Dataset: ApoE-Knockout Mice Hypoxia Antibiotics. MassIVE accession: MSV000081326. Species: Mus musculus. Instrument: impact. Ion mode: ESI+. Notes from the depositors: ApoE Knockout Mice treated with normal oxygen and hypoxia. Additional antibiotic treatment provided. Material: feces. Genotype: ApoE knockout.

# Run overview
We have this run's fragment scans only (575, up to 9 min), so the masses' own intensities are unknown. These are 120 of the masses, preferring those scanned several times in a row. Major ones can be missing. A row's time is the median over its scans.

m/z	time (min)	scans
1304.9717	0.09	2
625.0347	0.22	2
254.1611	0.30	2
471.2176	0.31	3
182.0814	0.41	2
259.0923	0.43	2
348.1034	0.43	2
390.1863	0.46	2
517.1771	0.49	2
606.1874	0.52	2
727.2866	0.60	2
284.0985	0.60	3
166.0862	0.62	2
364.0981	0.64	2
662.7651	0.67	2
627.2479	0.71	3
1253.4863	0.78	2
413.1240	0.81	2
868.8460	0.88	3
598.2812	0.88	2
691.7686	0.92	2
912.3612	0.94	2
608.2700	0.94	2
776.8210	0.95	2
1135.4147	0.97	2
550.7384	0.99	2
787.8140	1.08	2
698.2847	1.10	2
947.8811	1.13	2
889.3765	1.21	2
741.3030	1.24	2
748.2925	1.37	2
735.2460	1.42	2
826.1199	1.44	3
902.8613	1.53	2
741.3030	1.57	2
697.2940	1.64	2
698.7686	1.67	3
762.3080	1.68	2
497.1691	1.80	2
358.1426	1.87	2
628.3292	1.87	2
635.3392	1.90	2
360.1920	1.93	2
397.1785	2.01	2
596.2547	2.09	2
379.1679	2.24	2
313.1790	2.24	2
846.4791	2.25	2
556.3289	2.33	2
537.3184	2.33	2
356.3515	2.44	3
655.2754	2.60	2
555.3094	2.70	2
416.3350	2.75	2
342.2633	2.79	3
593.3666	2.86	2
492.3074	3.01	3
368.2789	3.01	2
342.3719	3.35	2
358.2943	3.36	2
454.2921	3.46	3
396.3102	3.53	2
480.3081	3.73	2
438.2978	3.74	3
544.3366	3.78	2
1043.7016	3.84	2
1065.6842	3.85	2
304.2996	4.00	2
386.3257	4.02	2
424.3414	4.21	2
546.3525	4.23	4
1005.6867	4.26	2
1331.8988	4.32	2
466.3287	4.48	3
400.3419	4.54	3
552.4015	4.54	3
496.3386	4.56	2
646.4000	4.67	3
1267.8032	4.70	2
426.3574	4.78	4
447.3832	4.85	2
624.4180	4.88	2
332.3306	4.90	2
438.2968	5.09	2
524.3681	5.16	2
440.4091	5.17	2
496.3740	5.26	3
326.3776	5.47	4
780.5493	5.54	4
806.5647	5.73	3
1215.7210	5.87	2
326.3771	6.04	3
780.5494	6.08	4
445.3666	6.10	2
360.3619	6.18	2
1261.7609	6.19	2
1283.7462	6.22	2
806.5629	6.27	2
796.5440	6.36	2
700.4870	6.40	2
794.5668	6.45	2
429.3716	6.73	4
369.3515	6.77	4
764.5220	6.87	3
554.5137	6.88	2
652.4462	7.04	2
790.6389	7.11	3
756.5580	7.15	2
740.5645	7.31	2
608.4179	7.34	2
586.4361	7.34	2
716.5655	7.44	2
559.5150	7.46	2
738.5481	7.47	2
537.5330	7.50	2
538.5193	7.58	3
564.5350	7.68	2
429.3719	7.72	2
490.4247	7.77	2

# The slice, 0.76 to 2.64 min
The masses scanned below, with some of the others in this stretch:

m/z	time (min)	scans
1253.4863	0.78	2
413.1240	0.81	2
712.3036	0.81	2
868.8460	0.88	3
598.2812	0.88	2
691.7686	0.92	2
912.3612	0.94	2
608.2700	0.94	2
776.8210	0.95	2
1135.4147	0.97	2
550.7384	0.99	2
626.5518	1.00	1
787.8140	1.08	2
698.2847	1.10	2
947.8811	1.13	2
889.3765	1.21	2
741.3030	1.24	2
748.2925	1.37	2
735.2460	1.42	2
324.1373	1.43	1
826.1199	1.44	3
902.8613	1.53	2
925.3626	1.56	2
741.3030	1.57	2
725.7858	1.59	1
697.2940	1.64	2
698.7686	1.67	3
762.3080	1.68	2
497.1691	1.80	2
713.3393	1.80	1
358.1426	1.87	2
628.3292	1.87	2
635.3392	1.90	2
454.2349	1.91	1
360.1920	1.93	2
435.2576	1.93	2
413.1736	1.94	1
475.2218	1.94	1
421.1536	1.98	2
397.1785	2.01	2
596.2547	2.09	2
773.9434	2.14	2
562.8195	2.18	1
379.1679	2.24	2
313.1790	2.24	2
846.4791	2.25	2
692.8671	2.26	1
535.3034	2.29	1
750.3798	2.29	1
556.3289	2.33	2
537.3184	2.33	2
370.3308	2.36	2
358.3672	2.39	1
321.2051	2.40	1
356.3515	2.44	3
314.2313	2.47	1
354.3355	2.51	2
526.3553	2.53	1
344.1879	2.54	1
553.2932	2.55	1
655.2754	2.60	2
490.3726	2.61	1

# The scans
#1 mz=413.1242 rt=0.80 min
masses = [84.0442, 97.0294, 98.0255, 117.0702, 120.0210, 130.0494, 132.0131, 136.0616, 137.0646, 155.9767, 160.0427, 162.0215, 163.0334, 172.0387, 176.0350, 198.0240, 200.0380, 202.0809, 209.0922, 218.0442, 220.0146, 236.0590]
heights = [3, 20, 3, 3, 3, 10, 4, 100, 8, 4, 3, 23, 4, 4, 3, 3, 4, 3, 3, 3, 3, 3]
Ion C15H21N6O6S+, likely [M+H]+ of C15H20N6O6S; structure open. Confidence 0.93.
Candidates for C15H20N6O6S [M+H]+, with the chance of each:
CC(=O)NC(CSCC1OC(n2cnc3c(N)ncnc32)C(O)C1O)C(=O)O (in silico) (0.22)
not listed (0.78)
Peak formulas, by exact mass:
130.0494 C5H8NO3+
136.0616 C5H6N5+
162.0215 C5H8NO3S+

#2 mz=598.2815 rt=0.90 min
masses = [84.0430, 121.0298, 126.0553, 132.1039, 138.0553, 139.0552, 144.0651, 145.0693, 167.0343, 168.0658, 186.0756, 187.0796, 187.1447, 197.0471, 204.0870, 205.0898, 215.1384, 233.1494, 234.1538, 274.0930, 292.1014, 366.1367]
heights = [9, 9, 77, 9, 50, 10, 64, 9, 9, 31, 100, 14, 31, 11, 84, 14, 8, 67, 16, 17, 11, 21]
Ion C24H44N3O14+, likely [M+H]+ of C24H43N3O14; structure open. Confidence 0.96.
Candidates for C24H43N3O14 [M+H]+, with the chance of each:
CCC(C)C(NC(=O)C(N)C(C)OC1OC(CO)C(O)C(OC2OC(CO)C(O)C(O)C2O)C1NC(C)=O)C(=O)O (in silico) (0.08)
CC(=O)NC1C(OC(C)C(N)C(=O)NC(CC(C)C)C(=O)O)OC(CO)C(O)C1OC1OC(CO)C(O)C(O)C1O (in silico) (0.04)
not listed (0.88)
Peak formulas, by exact mass:
126.0553 C6H8NO2+
138.0553 C7H8NO2+
144.0651 C6H10NO3+
167.0343 C8H7O4+
168.0658 C8H10NO3+
186.0756 C8H12NO4+
187.1447 C9H19N2O2+
197.0471 C12H7NO2+•
204.0870 C8H14NO5+
215.1384 C10H19N2O3+
233.1494 C10H21N2O4+
292.1014 C11H18NO8+

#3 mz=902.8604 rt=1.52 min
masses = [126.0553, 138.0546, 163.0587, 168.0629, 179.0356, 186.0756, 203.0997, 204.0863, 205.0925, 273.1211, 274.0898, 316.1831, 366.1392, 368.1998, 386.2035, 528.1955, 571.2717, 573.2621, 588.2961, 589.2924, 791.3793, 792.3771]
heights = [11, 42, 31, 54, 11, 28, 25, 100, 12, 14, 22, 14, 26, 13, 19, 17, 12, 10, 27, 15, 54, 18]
Low-mass fragments fit 138.0546 C7H8NO2+, 126.0553 C6H8NO2+. No formula scored well. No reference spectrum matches.

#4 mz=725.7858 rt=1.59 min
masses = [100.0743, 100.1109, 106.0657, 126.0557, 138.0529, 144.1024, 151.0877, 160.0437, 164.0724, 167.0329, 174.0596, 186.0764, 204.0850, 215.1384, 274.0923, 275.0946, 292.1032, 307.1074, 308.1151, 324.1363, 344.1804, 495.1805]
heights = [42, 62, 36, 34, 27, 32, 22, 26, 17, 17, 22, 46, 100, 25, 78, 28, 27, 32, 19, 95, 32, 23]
Low-mass fragments fit 144.1024 C7H14NO2+, 106.0657 C7H8N+. No formula scored well. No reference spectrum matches.

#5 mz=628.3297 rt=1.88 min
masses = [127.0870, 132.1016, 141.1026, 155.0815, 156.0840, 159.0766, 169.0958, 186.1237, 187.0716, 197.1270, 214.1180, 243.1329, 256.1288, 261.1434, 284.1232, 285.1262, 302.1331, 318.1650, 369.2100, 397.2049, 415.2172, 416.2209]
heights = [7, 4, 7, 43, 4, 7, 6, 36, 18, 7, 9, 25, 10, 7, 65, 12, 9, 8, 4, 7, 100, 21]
Ion C27H46N7O10+, likely [M+H]+ of C27H45N7O10; structure open. Confidence 0.99.
Candidates for C27H45N7O10 [M+H]+, with the chance of each:
CCC(C)C(NC(=O)C(CCC(=O)O)NC(=O)CNC(=O)C1CCCN1C(=O)C(NC(=O)C(N)CC(N)=O)C(C)C)C(=O)O (in silico) (0.08)
CC(C)CC(NC(=O)C(CCC(=O)O)NC(=O)CNC(=O)C1CCCN1C(=O)C(NC(=O)C(N)CC(N)=O)C(C)C)C(=O)O (in silico) (0.03)
not listed (0.89)
Peak formulas, by exact mass:
127.0870 C6H11N2O+
141.1026 C7H13N2O+
155.0815 C7H11N2O2+
159.0766 C6H11N2O3+
186.1237 C8H16N3O2+
214.1180 C9H16N3O3+
243.1329 C11H19N2O4+
256.1288 C11H18N3O4+
261.1434 C11H21N2O5+
284.1232 C12H18N3O5+
318.1650 C13H24N3O6+
415.2172 C18H31N4O7+

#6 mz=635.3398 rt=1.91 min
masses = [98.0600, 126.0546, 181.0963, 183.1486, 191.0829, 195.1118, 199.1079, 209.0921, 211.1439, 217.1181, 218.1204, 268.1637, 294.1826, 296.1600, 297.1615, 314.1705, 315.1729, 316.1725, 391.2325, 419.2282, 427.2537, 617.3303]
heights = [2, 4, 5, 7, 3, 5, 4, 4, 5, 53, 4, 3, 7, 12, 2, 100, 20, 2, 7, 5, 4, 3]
Ion C30H47N6O9+, likely [M+H]+ of C30H46N6O9; structure open. Confidence 0.92. Likely class: Polypeptides.
Candidates for C30H46N6O9 [M+H]+, with the chance of each:
CC(C)CC(NC(=O)C1CCCN1C(=O)C1CCC(=O)N1)C(=O)N1CCCC1C(=O)N1CCCC1C(=O)NC(C(=O)O)C(C)O (in silico) (0.13)
CCC(C)C(NC(=O)C1CCCN1C(=O)C1CCC(=O)N1)C(=O)N1CCCC1C(=O)N1CCCC1C(=O)NC(C(=O)O)C(C)O (in silico) (0.03)
not listed (0.84)
Peak formulas, by exact mass:
181.0963 C9H13N2O2+
183.1486 C10H19N2O+
195.1118 C10H15N2O2+
199.1079 C9H15N2O3+
211.1439 C11H19N2O2+
217.1181 C9H17N2O4+
296.1600 C14H22N3O4+
314.1705 C14H24N3O5+

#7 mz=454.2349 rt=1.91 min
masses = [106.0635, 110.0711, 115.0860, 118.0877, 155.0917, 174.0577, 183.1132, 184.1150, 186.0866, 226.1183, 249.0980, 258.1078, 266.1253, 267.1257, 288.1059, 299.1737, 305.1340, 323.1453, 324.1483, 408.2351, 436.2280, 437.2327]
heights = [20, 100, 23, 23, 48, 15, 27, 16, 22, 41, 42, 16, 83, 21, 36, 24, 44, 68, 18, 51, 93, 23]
Tentative composition C25H32N3O5+. A better scan would help confirm this.

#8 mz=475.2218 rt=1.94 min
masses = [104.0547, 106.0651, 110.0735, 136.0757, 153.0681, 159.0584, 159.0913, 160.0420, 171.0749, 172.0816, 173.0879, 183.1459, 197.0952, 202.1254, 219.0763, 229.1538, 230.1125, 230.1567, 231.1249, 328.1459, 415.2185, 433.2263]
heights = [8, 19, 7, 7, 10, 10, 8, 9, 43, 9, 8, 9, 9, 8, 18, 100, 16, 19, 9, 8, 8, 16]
Tentative composition C20H35N4O7S+. Confidence 0.54.
Peak formulas, by exact mass:
106.0651 C7H8N+
136.0757 C8H10NO+
153.0681 C4H13N2O2S+
159.0584 C6H11N2OS+
159.0913 C10H11N2+
160.0420 C6H10NO2S+
202.1254 C10H20NOS+
219.0763 C11H11N2O3+
229.1538 C11H21N2O3+
230.1125 C9H16N3O4+
328.1459 C18H22N3OS+
415.2185 C18H31N4O7+ (loss of C2H4S)

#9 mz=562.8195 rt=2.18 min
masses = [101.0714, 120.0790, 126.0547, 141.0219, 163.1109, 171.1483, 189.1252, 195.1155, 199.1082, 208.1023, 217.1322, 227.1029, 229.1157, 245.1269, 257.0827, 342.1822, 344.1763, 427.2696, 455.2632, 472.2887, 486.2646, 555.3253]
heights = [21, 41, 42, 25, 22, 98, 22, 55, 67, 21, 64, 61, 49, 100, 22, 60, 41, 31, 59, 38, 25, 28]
Low-mass fragments fit 126.0547 C6H8NO2+, 101.0714 C4H9N2O+. No formula scored well. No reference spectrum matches.

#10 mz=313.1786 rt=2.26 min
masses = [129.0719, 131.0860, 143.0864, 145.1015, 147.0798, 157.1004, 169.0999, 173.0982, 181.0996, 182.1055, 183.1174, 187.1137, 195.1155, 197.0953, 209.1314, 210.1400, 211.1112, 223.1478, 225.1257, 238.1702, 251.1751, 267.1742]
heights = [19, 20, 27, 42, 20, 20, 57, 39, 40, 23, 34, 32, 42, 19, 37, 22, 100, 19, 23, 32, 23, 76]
Ion C20H25O3+, likely [M+H]+ of C20H24O3; structure open. Confidence 0.84.
Candidates for C20H24O3 [M+H]+, with the chance of each:
CCc1c(C)ccc2c1C(=O)CC1C3(C)CCCC21COC3=O (0.26)
C=C(C)c1ccc2c(c1)C(=O)CC1C(C)(C(=O)O)CCCC21C (in silico) (0.08)
CCc1c(C)ccc2c1C(=O)CC1C3(C)CCCC21OCC3=O (0.04)
not listed (0.62)
Peak formulas, by exact mass:
131.0860 C10H11+
145.1015 C11H13+
147.0798 C10H11O+
157.1004 C12H13+
169.0999 C13H13+
183.1174 C14H15+
197.0953 C14H13O+
209.1314 C16H17+
210.1400 C16H18+•
211.1112 C15H15O+
223.1478 C17H19+ (loss of C3H6O3)
238.1702 C18H22+•
267.1742 C19H23O+ (loss of CH2O2)

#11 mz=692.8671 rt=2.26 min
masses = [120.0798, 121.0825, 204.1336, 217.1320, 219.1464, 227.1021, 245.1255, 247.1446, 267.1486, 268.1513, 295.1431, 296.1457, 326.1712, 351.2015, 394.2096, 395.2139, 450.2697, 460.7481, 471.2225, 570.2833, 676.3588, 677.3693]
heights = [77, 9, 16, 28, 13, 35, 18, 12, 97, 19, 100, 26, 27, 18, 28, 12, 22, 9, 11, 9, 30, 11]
Low-mass fragments fit 120.0798 C8H10N+. Commonly read as 120.0798 (phenylalanine immonium), though other structures fit. No formula scored well. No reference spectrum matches.

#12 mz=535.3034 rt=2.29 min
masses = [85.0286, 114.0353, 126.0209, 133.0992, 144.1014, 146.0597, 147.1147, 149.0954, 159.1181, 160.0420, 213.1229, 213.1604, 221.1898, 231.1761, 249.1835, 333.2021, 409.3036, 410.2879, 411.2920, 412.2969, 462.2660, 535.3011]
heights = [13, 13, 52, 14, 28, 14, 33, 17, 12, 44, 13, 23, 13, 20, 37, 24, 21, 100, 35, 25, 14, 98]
Ion C25H47N2O8S+, likely [M+H]+ of C25H46N2O8S; structure open. Confidence 0.77.
Candidates for C25H46N2O8S [M+H]+, with the chance of each:
C[N+](C)(C)CC(CC(=O)[O-])OC(=O)CCCCCCCC=CCCCCCC(=O)NCCS(=O)(=O)O (in silico) (0.21)
not listed (0.79)
Peak formulas, by exact mass:
85.0286 C4H5O2+
144.1014 C7H14NO2+
146.0597 C9H8NO+
149.0954 C10H13O+
160.0420 C6H10NO2S+
213.1229 C10H17N2O3+
221.1898 C15H25O+
249.1835 C16H25O2+
333.2021 C15H29N2O6+
409.3036 C23H41N2O4+
410.2879 C23H40NO5+
535.3011 C25H47N2O8S+ (precursor)

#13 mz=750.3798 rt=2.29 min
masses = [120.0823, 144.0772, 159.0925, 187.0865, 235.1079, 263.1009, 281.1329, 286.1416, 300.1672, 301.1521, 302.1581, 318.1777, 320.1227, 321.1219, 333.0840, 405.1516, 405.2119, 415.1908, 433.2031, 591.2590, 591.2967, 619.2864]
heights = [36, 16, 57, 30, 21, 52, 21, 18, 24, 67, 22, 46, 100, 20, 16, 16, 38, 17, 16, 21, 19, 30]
Ion C38H52N7O9+, likely [M+H]+ of C38H51N7O9; structure open. Confidence 0.83.
Peak formulas, by exact mass:
144.0772 C5H10N3O2+
187.0865 C11H11N2O+
235.1079 C12H15N2O3+
263.1009 C11H13N5O3+•
320.1227 C15H18N3O5+
321.1219 C19H17N2O3+
405.1516 C17H21N6O6+
415.1908 C27H27O4+
433.2031 C16H29N6O8+

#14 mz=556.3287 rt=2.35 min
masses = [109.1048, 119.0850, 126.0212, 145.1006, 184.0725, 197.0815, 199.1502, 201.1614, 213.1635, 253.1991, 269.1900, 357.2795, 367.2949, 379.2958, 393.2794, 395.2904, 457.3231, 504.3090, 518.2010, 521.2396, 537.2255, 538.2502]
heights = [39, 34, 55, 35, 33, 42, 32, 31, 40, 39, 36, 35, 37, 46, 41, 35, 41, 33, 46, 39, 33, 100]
Low-mass fragments fit 145.1006 C11H13+, 119.0850 C9H11+. No formula scored well. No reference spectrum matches.

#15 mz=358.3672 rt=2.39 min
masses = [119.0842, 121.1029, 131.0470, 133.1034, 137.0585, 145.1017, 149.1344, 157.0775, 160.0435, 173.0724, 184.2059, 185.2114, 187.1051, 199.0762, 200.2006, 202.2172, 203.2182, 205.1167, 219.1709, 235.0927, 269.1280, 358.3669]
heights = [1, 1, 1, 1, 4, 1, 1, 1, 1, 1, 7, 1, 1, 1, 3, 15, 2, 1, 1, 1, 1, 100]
The ion is C22H48NO2+.

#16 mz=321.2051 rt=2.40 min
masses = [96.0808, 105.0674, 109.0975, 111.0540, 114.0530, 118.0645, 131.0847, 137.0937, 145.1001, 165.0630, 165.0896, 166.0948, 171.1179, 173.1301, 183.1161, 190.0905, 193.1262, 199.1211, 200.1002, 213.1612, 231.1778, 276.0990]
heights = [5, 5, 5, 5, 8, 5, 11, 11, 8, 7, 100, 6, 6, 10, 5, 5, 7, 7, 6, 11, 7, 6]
Tentative composition C19H29O4+.

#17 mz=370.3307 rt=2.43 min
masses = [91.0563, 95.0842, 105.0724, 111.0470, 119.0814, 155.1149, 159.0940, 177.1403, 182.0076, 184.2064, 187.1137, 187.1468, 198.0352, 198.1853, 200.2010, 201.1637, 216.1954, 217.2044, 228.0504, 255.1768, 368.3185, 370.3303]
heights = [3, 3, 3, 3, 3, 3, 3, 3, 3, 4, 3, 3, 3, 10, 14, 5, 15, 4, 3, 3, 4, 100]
Tentative composition C22H44NO3+.

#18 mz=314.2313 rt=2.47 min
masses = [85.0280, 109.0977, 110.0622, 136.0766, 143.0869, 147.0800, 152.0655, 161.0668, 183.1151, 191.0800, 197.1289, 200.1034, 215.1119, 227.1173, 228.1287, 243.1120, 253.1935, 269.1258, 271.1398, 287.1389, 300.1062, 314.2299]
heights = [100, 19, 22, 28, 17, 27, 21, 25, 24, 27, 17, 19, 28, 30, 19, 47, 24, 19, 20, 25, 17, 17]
The ion is C17H32NO4+. A better scan would help confirm this. Some main peaks are unassigned, so the spectrum may be mixed.

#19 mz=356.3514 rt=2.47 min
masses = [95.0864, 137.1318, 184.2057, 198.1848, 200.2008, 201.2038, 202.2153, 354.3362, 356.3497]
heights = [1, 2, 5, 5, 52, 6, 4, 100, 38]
The ion is C22H46NO2+.

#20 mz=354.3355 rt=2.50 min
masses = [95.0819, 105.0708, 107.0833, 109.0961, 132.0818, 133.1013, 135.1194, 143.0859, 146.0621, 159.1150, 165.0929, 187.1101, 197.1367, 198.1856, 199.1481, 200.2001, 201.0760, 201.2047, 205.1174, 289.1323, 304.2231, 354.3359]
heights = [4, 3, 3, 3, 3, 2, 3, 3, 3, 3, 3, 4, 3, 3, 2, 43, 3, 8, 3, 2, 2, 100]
Tentative composition C22H44NO2+. Confidence 0.88.
Peak formulas, by exact mass:
133.1013 C10H13+
198.1856 C12H24NO+
200.2001 C12H26NO+
354.3359 C22H44NO2+ (precursor)

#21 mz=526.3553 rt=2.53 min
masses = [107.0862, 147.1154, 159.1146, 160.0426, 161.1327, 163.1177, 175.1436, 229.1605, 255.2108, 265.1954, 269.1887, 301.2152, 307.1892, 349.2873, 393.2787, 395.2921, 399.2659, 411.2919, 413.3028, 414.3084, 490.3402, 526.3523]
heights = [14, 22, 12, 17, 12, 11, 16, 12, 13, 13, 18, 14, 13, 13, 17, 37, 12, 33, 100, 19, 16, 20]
Tentative composition C29H52NO5S+. Confidence 0.56.
Candidates for C29H51NO5S [M+H]+, with the chance of each:
CCC1C(O)C2C3CCC(C(C)CCC(=O)NS(=O)(=O)C(C)C)C3(C)CCC2C2(C)CCC(O)CC12 (0.21)
not listed (0.79)
Peak formulas, by exact mass:
107.0862 C8H11+
160.0426 C6H10NO2S+
161.1327 C12H17+
255.2108 C19H27+
265.1954 C20H25+
269.1887 C19H25O+
301.2152 C20H29O2+
307.1892 C18H27O4+
349.2873 C26H37+
393.2787 C27H37O2+
395.2921 C27H39O2+
411.2919 C24H43O3S+
413.3028 C27H41O3+
526.3523 C29H52NO5S+ (precursor)

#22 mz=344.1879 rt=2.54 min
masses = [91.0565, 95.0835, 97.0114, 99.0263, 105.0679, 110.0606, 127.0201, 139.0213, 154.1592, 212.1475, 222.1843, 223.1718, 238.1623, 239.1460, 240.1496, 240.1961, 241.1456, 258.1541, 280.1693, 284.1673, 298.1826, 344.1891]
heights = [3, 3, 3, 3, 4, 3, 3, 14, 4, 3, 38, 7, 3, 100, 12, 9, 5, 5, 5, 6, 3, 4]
Tentative composition C17H30NO4S+. Confidence 0.57.
Peak formulas, by exact mass:
139.0213 C7H7OS+
222.1843 C14H24NO+
239.1460 C14H23OS+
240.1961 C14H26NO2+
284.1673 C15H26NO2S+ (loss of C2H4O2)
344.1891 C17H30NO4S+ (precursor)

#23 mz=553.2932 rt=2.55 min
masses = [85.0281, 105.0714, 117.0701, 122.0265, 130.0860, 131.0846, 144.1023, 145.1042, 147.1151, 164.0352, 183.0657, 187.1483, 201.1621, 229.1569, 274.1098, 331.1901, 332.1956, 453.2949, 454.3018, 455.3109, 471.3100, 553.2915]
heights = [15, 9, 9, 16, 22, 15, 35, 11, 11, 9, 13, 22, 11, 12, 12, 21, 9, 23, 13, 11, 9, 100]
Low-mass fragments fit 144.1023 C7H14NO2+, 131.0846 C10H11+, 130.0860 C6H12NO2+, 117.0701 C9H9+, 85.0281 C4H5O2+. No formula scored well. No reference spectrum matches.

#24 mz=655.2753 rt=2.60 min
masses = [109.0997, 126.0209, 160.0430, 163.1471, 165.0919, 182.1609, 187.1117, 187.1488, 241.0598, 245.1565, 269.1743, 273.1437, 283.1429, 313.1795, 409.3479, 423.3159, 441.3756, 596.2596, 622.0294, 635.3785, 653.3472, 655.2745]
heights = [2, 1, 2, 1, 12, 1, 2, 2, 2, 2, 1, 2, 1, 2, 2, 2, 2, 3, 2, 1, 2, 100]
Tentative composition C36H39N4O8+.

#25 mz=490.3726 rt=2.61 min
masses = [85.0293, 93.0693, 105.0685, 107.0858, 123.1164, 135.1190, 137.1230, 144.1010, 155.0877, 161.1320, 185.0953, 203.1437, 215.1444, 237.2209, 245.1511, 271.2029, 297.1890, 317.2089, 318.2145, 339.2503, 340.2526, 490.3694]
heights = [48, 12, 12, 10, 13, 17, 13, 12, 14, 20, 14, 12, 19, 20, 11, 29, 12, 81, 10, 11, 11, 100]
Low-mass fragments fit 161.1320 C12H17+, 123.1164 C9H15+, 107.0858 C8H11+, 93.0693 C7H9+. No formula scored well. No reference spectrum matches.

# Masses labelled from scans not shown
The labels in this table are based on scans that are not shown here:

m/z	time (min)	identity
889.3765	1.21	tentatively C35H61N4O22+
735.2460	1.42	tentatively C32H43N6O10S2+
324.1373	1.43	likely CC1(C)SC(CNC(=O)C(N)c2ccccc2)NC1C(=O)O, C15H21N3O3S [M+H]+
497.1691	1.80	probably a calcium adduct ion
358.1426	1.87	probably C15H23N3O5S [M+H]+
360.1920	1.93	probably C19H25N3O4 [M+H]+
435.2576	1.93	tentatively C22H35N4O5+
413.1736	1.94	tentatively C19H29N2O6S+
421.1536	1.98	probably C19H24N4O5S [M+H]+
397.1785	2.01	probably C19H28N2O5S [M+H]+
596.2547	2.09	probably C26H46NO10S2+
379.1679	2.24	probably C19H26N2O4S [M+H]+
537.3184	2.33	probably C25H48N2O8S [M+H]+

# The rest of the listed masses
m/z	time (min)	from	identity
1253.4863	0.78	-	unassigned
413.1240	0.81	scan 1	probably C15H20N6O6S [M+H]+
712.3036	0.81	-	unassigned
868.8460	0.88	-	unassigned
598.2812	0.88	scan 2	probably C24H43N3O14 [M+H]+
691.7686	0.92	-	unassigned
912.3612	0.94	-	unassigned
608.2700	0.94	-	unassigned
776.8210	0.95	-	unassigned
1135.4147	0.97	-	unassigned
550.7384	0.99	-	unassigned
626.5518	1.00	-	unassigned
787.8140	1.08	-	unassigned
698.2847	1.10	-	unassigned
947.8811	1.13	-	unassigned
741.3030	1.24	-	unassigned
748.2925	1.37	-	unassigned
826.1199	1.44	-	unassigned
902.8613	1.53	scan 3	unassigned
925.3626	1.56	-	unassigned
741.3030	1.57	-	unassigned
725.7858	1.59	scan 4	unassigned
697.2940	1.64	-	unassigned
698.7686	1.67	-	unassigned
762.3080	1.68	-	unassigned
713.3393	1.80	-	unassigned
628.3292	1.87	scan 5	probably C27H45N7O10 [M+H]+
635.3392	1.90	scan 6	probably C30H46N6O9 [M+H]+
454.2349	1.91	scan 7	tentatively C25H32N3O5+
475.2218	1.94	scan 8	tentatively C20H35N4O7S+
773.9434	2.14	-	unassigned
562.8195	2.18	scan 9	unassigned
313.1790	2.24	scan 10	probably C20H24O3 [M+H]+
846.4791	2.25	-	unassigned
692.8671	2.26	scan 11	unassigned
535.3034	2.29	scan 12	probably C25H46N2O8S [M+H]+
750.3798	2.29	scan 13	probably C38H51N7O9 [M+H]+
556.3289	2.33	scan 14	unassigned
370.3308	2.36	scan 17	tentatively C22H44NO3+
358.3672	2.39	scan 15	probably C22H48NO2+
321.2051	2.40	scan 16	tentatively C19H29O4+
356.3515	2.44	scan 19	probably C22H46NO2+
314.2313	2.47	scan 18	probably C17H32NO4+ (the spectrum may be mixed)
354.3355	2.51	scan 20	tentatively C22H44NO2+
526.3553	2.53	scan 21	tentatively C29H52NO5S+
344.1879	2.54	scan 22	tentatively C17H30NO4S+
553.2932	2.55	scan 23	unassigned
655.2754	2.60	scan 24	tentatively C36H39N4O8+
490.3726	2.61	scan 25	unassigned